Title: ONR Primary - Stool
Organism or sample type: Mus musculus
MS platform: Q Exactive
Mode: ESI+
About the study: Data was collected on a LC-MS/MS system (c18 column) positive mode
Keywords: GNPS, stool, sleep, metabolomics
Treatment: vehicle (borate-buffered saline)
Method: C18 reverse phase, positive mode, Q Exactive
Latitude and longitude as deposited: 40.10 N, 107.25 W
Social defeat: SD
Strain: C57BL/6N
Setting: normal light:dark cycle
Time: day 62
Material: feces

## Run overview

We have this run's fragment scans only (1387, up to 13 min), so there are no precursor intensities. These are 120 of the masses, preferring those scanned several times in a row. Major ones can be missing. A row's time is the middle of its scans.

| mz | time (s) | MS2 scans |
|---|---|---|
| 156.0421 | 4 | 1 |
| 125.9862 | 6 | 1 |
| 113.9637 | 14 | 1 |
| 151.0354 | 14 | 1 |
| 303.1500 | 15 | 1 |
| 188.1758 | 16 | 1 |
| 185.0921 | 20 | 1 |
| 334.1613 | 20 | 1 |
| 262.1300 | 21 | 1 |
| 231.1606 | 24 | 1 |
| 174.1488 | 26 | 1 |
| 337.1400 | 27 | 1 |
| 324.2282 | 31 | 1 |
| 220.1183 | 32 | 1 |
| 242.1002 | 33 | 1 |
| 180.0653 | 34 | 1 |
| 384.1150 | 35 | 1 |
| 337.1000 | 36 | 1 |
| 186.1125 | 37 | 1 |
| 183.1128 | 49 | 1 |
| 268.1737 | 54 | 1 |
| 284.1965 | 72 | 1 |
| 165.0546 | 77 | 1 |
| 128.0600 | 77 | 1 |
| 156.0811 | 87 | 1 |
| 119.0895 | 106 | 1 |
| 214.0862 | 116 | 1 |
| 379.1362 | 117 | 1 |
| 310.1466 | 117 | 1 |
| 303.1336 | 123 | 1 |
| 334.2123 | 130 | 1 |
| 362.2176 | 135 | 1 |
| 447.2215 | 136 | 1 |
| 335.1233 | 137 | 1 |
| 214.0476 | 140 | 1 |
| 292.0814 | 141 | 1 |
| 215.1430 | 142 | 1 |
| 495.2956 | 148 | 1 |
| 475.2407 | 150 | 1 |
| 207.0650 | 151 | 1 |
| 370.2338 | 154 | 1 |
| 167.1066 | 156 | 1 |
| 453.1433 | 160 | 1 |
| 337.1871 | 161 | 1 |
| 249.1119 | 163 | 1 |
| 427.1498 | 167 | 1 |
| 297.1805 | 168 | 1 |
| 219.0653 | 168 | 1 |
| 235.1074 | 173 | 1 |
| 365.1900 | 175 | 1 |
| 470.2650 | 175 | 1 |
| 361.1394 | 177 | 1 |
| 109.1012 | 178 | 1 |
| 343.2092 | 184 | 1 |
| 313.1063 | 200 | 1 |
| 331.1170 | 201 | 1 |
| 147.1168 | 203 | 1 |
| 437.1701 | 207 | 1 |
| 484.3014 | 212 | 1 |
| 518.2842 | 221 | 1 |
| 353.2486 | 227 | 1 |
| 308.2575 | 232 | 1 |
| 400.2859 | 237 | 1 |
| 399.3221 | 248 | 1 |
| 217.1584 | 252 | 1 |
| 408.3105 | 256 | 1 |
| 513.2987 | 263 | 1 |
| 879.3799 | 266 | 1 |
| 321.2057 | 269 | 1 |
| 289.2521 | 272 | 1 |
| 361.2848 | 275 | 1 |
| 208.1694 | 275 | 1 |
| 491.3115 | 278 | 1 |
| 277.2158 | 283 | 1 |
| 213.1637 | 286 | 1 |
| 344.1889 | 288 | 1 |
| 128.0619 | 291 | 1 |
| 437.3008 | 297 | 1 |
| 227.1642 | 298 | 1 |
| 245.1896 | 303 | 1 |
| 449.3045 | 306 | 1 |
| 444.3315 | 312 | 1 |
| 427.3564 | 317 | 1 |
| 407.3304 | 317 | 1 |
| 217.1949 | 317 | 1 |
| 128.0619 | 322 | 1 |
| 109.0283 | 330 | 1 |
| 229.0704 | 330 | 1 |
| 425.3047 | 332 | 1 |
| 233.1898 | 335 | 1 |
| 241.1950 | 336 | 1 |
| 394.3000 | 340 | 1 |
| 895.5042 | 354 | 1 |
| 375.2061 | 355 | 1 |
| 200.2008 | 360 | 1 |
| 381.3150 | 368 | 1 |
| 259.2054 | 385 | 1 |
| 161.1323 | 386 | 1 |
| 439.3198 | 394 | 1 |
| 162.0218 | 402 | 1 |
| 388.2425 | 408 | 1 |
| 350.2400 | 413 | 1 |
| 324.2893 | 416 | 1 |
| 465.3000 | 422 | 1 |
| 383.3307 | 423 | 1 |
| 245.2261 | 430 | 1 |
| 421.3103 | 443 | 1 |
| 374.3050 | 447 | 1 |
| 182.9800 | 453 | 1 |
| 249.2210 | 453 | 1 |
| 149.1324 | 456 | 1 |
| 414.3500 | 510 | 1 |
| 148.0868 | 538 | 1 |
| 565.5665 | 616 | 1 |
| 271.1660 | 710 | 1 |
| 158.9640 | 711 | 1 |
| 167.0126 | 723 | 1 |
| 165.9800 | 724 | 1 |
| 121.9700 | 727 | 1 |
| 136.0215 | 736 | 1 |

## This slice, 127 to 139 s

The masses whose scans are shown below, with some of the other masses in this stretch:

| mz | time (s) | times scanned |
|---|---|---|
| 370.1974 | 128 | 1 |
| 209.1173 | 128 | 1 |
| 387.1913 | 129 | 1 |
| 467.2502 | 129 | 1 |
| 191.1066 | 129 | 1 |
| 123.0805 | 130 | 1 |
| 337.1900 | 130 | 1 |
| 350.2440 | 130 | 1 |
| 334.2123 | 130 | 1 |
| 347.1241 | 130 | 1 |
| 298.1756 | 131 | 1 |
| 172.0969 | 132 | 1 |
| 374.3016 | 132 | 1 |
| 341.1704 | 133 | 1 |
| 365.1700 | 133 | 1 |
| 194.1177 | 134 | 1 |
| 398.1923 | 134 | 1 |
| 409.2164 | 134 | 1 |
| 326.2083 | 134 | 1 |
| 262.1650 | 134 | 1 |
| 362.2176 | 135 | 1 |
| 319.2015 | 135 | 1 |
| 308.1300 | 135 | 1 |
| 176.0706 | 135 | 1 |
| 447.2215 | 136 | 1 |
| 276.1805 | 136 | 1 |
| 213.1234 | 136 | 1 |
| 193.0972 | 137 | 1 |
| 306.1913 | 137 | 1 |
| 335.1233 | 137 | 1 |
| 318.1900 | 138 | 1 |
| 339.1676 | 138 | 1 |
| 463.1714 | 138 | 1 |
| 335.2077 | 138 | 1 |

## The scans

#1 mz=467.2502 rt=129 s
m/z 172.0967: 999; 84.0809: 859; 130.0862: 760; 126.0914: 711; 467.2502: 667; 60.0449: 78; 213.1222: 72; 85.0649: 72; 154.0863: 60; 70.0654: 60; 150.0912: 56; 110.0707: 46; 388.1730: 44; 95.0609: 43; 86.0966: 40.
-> Best ion formula, uncertain: C22H35N4O7+. (p = 0.52).
Annotated peaks:
- 467.2502 precursor
- 172.0967 C8H14NO3+
- 154.0863 C8H12NO2+
- 150.0912 C9H12NO+
- 130.0862 C6H12NO2+
- 126.0914 C7H12NO+
- 110.0707 C5H8N3+
- 95.0609 C5H7N2+
- 86.0966 C5H12N+
- 85.0649 C5H9O+
- 84.0809 C5H10N+
- 70.0654 C4H8N+
- 60.0449 C2H6NO+

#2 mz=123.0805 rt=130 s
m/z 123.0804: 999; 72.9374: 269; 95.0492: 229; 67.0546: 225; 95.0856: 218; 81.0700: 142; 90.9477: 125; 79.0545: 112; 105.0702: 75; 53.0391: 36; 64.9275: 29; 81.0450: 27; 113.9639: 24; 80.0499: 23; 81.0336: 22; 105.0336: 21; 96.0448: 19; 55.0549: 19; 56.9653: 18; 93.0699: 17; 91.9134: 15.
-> Composition C8H11O+; not identified further. (p = 1.00).
Annotated peaks:
- 123.0804 precursor
- 105.0702 C8H9+ (H2O lost)
- 95.0856 C7H11+ (CO lost)
- 95.0492 C6H7O+ (C2H4 lost)
- 93.0699 C7H9+ (CH2O lost)
- 81.0700 C6H9+ (C2H2O lost)
- 81.0336 C5H5O+ (C3H6 lost)
- 79.0545 C6H7+ (C2H4O lost)
- 67.0546 C5H7+ (C3H4O lost)
- 55.0549 C4H7+ (C4H4O lost)
- 53.0391 C4H5+ (C4H6O lost)

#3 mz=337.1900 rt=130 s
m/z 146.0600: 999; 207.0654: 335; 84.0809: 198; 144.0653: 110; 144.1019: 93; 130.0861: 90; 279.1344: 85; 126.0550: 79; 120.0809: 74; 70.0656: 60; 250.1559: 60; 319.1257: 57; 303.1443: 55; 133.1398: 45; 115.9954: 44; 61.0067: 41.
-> Low-mass fragments fit 144.1019 C7H14NO2+, 144.0653 C6H10NO3+, 130.0861 C6H12NO2+, 126.0550 C6H8NO2+, 120.0809 C8H10N+, 84.0809 C5H10N+, 70.0656 C4H8N+. Possible markers: 84.0809 (lysine or pipecolate immonium).

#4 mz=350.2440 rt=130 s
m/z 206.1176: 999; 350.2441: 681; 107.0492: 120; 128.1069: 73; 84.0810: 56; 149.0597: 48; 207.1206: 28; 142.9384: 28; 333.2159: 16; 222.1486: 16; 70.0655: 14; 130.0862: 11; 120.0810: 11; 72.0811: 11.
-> C19H32N3O3+; most likely C19H31N3O3 as [M+H]+. No structure assigned. (p = 0.75).
Chance of each structure for C19H31N3O3 [M+H]+:
- CCC(=O)NCCCCNCCCNC(=O)CCc1ccc(O)cc1 (in silico) 0.17
- other 0.83
Annotated peaks:
- 350.2441 precursor
- 206.1176 C12H16NO2+
- 149.0597 C9H9O2+
- 128.1069 C7H14NO+
- 107.0492 C7H7O+
- 84.0810 C5H10N+

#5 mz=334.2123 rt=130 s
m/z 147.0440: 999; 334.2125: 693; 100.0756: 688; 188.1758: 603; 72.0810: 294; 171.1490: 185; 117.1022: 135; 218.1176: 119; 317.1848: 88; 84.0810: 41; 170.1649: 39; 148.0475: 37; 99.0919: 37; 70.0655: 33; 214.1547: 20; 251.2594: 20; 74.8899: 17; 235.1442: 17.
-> Composition C18H28N3O3+; not identified further. (p = 1.00). Class: Cinnamic acids and derivatives.
Annotated peaks:
- 334.2125 precursor
- 218.1176 C13H16NO2+
- 188.1758 C9H22N3O+
- 171.1490 C9H19N2O+
- 147.0440 C9H7O2+
- 117.1022 C5H13N2O+
- 100.0756 C5H10NO+
- 84.0810 C5H10N+
- 72.0810 C4H10N+

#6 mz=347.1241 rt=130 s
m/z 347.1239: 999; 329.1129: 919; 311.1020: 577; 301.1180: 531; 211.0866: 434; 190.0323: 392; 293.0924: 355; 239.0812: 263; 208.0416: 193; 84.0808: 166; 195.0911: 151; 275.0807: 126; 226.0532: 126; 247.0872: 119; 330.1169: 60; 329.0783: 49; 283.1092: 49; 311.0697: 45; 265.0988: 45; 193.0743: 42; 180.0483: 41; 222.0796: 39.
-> C17H19N2O6+; most likely C17H18N2O6 as [M+H]+. No structure assigned. (p = 0.95). Class: Harmala alkaloids.
Chance of each structure for C17H18N2O6 [M+H]+:
- O=C(O)c1cc2c([nH]c3ccccc32)c(C(O)CC(O)C(O)CO)n1 (in silico) 0.13
- O=C(O)C(O)CC(O)C(O)C(O)c1nccc2c1[nH]c1ccccc12 (in silico) 0.04
- other 0.83
Annotated peaks:
- 347.1239 precursor
- 329.1129 C17H17N2O5+ (H2O lost)
- 311.1020 C17H15N2O4+ (2 H2O lost)
- 301.1180 C16H17N2O4+ (CH2O2 lost)
- 293.0924 C17H13N2O3+ (3 H2O lost)
- 275.0807 C17H11N2O2+
- 247.0872 C16H11N2O+
- 239.0812 C14H11N2O2+
- 211.0866 C13H11N2O+
- 195.0911 C13H11N2+
- 84.0808 C5H10N+

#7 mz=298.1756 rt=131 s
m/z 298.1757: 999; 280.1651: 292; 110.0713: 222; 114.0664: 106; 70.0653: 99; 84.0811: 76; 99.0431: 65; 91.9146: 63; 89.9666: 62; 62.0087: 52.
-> Composition C14H24N3O4+; not identified further. (p = 0.97).
Annotated peaks:
- 298.1757 precursor
- 280.1651 C14H22N3O3+ (H2O lost)
- 114.0664 C4H8N3O+
- 110.0713 C5H8N3+
- 84.0811 C5H10N+
- 70.0653 C4H8N+

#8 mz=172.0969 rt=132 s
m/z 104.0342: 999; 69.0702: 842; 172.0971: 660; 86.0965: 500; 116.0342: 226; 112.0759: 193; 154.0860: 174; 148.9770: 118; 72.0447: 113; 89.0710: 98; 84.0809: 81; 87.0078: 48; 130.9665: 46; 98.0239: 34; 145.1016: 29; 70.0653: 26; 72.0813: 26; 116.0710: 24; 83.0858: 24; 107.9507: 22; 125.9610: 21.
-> Composition C8H14NO3+; not identified further. (p = 0.99).
Annotated peaks:
- 172.0971 precursor
- 154.0860 C8H12NO2+ (H2O lost)
- 116.0342 C4H6NO3+ (C4H8 lost)
- 112.0759 C6H10NO+ (C2H4O2 lost)
- 104.0342 C3H6NO3+ (C5H8 lost)
- 87.0078 C3H3O3+ (C5H11N lost)
- 86.0965 C5H12N+ (C3H2O3 lost)
- 84.0809 C5H10N+ (C3H4O3 lost)
- 72.0447 C3H6NO+
- 69.0702 C5H9+

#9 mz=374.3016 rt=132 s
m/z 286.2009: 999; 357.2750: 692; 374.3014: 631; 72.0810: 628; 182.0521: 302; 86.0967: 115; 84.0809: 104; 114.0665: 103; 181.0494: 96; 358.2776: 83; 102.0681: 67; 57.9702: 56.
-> C19H40N3O4+; most likely C19H39N3O4 as [M+H]+. No structure assigned. (p = 0.76).
Chance of each structure for C19H39N3O4 [M+H]+:
- NCCCCNCCCNC(=O)CCCCCCCC(=O)OCCCO (in silico) 0.09
- NCCCCNCCCNC(=O)CC(O)CCCCCCCCC(=O)O (in silico) 0.04
- other 0.87
Annotated peaks:
- 374.3014 precursor
- 357.2750 C19H37N2O4+ (NH3 lost)
- 286.2009 C15H28NO4+ (C4H12N2 lost)
- 181.0494 C9H9O4+
- 114.0665 C4H8N3O+
- 86.0967 C5H12N+
- 84.0809 C5H10N+
- 72.0810 C4H10N+

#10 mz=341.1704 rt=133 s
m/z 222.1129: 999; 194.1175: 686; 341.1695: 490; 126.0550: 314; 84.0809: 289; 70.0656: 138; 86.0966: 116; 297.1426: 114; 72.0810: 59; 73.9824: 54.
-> Best ion formula, uncertain: C16H25N2O6+. (p = 0.77).
Annotated peaks:
- 341.1695 precursor
- 222.1129 C12H16NO3+
- 194.1175 C11H16NO2+
- 126.0550 C6H8NO2+
- 86.0966 C5H12N+
- 84.0809 C5H10N+
- 72.0810 C4H10N+
- 70.0656 C4H8N+

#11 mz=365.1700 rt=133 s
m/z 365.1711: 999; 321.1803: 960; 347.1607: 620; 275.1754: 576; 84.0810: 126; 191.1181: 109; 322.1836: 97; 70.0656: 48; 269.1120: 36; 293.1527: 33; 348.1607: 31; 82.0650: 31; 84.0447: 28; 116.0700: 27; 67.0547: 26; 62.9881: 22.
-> Composition C18H25N2O6+; not identified further. (p = 0.98).
Annotated peaks:
- 365.1711 precursor
- 347.1607 C18H23N2O5+ (H2O lost)
- 321.1803 C17H25N2O4+ (CO2 lost)
- 275.1754 C16H23N2O2+ (C2H2O4 lost)
- 191.1181 C11H15N2O+
- 84.0810 C5H10N+
- 70.0656 C4H8N+

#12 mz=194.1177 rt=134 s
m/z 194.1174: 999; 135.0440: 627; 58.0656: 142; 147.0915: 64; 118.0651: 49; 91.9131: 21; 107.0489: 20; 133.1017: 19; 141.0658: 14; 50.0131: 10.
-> [M]+ of C11H16NO2; best candidate, uncertain: (4-carboxyphenyl)methyl-trimethylazanium, C[N+](C)(C)Cc1ccc(C(=O)O)cc1. (p = 0.57).
Chance of each structure for C11H16NO2 [M]+:
- (4-carboxyphenyl)methyl-trimethylazanium, C[N+](C)(C)Cc1ccc(C(=O)O)cc1 0.57
- (3-carboxyphenyl)methyl-trimethylazanium, C[N+](C)(C)Cc1cccc(C(=O)O)c1 0.06
- other 0.37
Annotated peaks:
- 194.1174 precursor
- 135.0440 C8H7O2+ (C3H9N lost)
- 118.0651 C8H8N+ (C3H8O2 lost)
- 58.0656 C3H8N+

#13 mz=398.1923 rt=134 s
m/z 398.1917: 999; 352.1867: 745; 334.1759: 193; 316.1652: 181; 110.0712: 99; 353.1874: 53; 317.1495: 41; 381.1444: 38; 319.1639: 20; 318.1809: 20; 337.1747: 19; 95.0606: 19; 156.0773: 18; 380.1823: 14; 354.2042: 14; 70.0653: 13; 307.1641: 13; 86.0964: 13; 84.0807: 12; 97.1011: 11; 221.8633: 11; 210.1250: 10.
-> Best ion formula, uncertain: C18H28N3O7+. (p = 0.64).
Annotated peaks:
- 398.1917 precursor
- 352.1867 C17H26N3O5+ (CH2O2 lost)
- 334.1759 C17H24N3O4+ (CH2O2 + H2O lost)
- 317.1495 C17H21N2O4+
- 316.1652 C17H22N3O3+
- 110.0712 C5H8N3+

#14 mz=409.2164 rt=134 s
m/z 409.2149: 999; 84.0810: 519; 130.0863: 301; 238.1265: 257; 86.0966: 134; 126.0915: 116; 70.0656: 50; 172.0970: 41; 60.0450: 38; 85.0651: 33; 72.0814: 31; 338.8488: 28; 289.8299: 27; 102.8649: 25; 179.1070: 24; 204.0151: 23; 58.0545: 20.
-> Low-mass fragments fit 172.0970 C8H14NO3+, 130.0863 C6H12NO2+, 126.0915 C7H12NO+, 86.0966 C5H12N+, 85.0651 C5H9O+, 84.0810 C5H10N+, 72.0814 C4H10N+, 70.0656 C4H8N+. Possible markers: 86.0966 (leucine or isoleucine immonium), 84.0810 (lysine or pipecolate immonium). Ranked ion formulas (unconfirmed): C21H33N2O4S+, score 0.10.

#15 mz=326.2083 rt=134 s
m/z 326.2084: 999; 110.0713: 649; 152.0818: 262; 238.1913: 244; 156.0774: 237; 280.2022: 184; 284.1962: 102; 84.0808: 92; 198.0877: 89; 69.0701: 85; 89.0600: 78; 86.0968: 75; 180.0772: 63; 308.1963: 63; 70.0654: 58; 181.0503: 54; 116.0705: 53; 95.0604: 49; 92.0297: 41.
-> C16H28N3O4+; most likely C16H27N3O4 as [M+H]+. No structure assigned. (p = 0.75).
Annotated peaks:
- 326.2084 precursor
- 308.1963 C16H26N3O3+ (H2O lost)
- 284.1962 C14H26N3O3+ (C2H2O lost)
- 280.2022 C15H26N3O2+ (CH2O2 lost)
- 238.1913 C13H24N3O+ (C3H4O3 lost)
- 198.0877 C8H12N3O3+
- 181.0503 C9H9O4+
- 180.0772 C8H10N3O2+
- 156.0774 C6H10N3O2+
- 152.0818 C7H10N3O+
- 116.0705 C5H10NO2+
- 110.0713 C5H8N3+
- 95.0604 C5H7N2+
- 86.0968 C5H12N+
- 84.0808 C5H10N+
- 70.0654 C4H8N+
- 69.0701 C5H9+

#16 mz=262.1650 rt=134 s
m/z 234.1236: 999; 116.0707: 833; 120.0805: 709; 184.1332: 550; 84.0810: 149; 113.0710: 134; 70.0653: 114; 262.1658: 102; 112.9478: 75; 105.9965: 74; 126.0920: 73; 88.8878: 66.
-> C12H24NO5+; most likely C12H23NO5 as [M+H]+. No structure assigned. This scan alone may not settle the call. (p = 0.86).
Annotated peaks:
- 262.1658 precursor
- 184.1332 C10H18NO2+ (C2H6O3 lost)
- 126.0920 C7H12NO+
- 120.0805 C8H10N+
- 116.0707 C5H10NO2+
- 84.0810 C5H10N+
- 70.0653 C4H8N+

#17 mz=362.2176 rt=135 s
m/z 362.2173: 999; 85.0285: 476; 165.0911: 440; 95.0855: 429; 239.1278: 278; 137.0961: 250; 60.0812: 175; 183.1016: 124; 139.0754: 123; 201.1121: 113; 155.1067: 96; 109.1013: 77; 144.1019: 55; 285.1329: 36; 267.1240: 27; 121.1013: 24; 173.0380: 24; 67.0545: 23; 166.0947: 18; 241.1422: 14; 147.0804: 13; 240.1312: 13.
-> [M+H]+ of CAR 10:1;O3, C17H31NO7. (p = 0.98).
Annotated peaks:
- 362.2173 precursor
- 285.1329 C14H21O6+
- 201.1121 C10H17O4+
- 183.1016 C10H15O3+
- 165.0911 C10H13O2+
- 155.1067 C9H15O2+
- 144.1019 C7H14NO2+
- 139.0754 C8H11O2+
- 137.0961 C9H13O+
- 121.1013 C9H13+
- 109.1013 C8H13+
- 95.0855 C7H11+
- 85.0285 C4H5O2+
- 67.0545 C5H7+
- 60.0812 C3H10N+

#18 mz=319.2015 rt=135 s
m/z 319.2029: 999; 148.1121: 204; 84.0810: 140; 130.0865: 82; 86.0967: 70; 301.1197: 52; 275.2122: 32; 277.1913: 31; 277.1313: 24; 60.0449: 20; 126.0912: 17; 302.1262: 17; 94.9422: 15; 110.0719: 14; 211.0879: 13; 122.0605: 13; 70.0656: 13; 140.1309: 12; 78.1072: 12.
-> Best ion formula, uncertain: C18H27N2O3+. This scan alone may not settle the call. (p = 0.69).
Annotated peaks:
- 319.2029 precursor
- 277.1913 C16H25N2O2+ (C2H2O lost)
- 275.2122 C17H27N2O+ (CO2 lost)
- 148.1121 C10H14N+
- 130.0865 C6H12NO2+
- 126.0912 C7H12NO+
- 122.0605 C7H8NO+
- 86.0967 C5H12N+
- 84.0810 C5H10N+
- 70.0656 C4H8N+
- 60.0449 C2H6NO+

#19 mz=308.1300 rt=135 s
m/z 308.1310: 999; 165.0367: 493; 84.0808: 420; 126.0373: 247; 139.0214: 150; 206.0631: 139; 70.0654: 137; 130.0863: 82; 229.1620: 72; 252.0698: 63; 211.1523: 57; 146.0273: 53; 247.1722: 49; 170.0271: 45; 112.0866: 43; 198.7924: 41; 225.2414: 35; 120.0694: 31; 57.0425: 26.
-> Low-mass fragments fit 130.0863 C6H12NO2+, 84.0808 C5H10N+, 70.0654 C4H8N+. Possible markers: 84.0808 (lysine or pipecolate immonium), 70.0654 (proline immonium). Ranked ion formulas (unconfirmed): C16H22NO3S+, score 0.39.

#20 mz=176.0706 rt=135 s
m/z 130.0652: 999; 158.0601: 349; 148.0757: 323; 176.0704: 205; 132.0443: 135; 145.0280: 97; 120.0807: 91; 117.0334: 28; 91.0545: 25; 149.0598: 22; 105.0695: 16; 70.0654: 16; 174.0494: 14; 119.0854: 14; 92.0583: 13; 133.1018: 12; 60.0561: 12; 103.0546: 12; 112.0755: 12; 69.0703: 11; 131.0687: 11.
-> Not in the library, but it fragments like Indole-3-pyrubate (O=C(O)C(=O)Cc1c[nH]c2ccccc12) offset by -27.9949 = -CO. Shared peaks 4, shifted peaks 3. Ion C10H10NO2+, neutral C10H9NO2. The scaffold is a hypothesis.
Annotated peaks:
- 176.0704 precursor
- 158.0601 C10H8NO+ (H2O lost)
- 148.0757 C9H10NO+ (CO lost)
- 130.0652 C9H8N+ (CH2O2 lost)
- 120.0807 C8H10N+ (C2O2 lost)
- 105.0695 C8H9+ (C2HNO2 lost)
- 103.0546 C8H7+ (C2H3NO2 lost)

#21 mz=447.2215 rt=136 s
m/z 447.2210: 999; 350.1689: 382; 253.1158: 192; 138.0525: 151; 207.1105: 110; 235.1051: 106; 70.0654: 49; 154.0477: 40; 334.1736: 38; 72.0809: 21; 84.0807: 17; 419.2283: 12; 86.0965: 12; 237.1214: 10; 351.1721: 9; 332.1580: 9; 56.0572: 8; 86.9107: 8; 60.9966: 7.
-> C20H32N4NaO6+; most likely C20H32N4O6 as [M+Na]+. No structure assigned. (p = 0.95). Class: Polypeptides.
Annotated peaks:
- 447.2210 precursor
- 350.1689 C15H25N3NaO5+ (C5H7NO lost)
- 334.1736 C15H25N3NaO4+
- 253.1158 C10H18N2NaO4+
- 235.1051 C10H16N2NaO3+
- 207.1105 C9H16N2NaO2+
- 154.0477 C5H9NNaO3+
- 138.0525 C5H9NNaO2+
- 84.0807 C5H10N+
- 72.0809 C4H10N+
- 70.0654 C4H8N+

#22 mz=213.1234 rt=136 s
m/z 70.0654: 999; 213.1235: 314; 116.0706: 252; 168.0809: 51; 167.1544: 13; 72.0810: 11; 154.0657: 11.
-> Tentatively Pro-Pro, O=C(O)C1CCCN1C(=O)C1CCCN1 or a related isomer (C10H16N2O3, [M+H]+). (p = 0.61). Class: Carboxylic acids and derivatives.
Annotated peaks:
- 213.1235 precursor
- 116.0706 C5H10NO2+ (C5H7NO lost)
- 70.0654 C4H8N+

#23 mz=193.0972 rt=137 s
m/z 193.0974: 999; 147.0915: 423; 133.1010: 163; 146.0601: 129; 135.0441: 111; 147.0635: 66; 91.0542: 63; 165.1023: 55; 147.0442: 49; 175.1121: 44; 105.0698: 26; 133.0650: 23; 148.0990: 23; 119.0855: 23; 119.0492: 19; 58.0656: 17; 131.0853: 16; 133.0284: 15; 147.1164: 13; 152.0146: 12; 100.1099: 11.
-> Composition C10H13N2O2+; not identified further. (p = 0.99).
Annotated peaks:
- 193.0974 precursor
- 165.1023 C9H13N2O+ (CO lost)
- 147.0915 C9H11N2+ (CH2O2 lost)
- 147.0442 C9H7O2+ (CH6N2 lost)
- 146.0601 C9H8NO+ (CH5NO lost)
- 135.0441 C8H7O2+ (C2H6N2 lost)
- 133.0650 C9H9O+ (CH4N2O lost)
- 119.0855 C9H11+ (CH2N2O2 lost)
- 119.0492 C8H7O+ (C2H6N2O lost)
- 105.0698 C8H9+ (C2H4N2O2 lost)
- 91.0542 C7H7+

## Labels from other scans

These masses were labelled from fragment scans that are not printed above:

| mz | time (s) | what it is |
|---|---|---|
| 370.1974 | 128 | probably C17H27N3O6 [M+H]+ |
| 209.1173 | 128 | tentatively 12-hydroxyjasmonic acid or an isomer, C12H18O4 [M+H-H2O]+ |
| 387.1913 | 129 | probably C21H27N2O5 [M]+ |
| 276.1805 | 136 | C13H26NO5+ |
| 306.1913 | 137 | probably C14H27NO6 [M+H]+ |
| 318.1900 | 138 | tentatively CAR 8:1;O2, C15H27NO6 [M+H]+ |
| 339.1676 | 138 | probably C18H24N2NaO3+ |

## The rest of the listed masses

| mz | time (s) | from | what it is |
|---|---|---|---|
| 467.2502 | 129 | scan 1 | tentatively C22H35N4O7+ |
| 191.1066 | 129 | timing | probably [M+H-2H2O]+ of the molecule that gives 209.1173 (tentatively 12-hydroxyjasmonic acid or an isomer) |
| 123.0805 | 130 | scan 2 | C8H11O+ |
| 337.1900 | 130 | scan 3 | unknown |
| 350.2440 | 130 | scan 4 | probably C19H31N3O3 [M+H]+ |
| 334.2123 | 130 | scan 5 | C18H28N3O3+ |
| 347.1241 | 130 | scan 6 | probably C17H18N2O6 [M+H]+ |
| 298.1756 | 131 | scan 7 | C14H24N3O4+ |
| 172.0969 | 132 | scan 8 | C8H14NO3+ |
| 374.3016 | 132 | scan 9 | probably C19H39N3O4 [M+H]+ |
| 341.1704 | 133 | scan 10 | tentatively C16H25N2O6+ |
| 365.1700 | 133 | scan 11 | C18H25N2O6+ |
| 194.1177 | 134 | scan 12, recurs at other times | tentatively (4-carboxyphenyl)methyl-trimethylazanium, C11H16NO2 [M]+, usually a lab contaminant (perhaps background, or a peak's tail) |
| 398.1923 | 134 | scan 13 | tentatively C18H28N3O7+ |
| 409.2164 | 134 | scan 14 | unknown |
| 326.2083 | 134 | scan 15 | probably C16H27N3O4 [M+H]+ |
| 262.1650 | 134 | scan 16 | probably C12H23NO5 [M+H]+ |
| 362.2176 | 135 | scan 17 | CAR 10:1;O3, C17H31NO7 [M+H]+ |
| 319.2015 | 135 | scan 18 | tentatively C18H27N2O3+ |
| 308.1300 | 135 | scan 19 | unknown |
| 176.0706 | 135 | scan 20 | C10H10NO2+ |
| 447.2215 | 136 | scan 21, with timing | probably [2M+Na]+ of the molecule that gives 213.1234 (tentatively Pro-Pro or an isomer) |
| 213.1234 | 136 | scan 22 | tentatively Pro-Pro or an isomer, C10H16N2O3 [M+H]+ |
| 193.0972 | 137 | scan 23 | C10H13N2O2+ |
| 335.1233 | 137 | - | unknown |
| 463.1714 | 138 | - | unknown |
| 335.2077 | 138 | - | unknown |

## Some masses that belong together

- At 128 s, 2 masses probably come from one molecule, tentatively 12-hydroxyjasmonic acid or an isomer (C12H18O4): 209.1173 [M+H-H2O]+ and 191.1066 [M+H-2H2O]+.
- At 136 s, 2 masses probably come from one molecule, tentatively Pro-Pro or an isomer (C10H16N2O3): 213.1234 [M+H]+ and 447.2215 [2M+Na]+.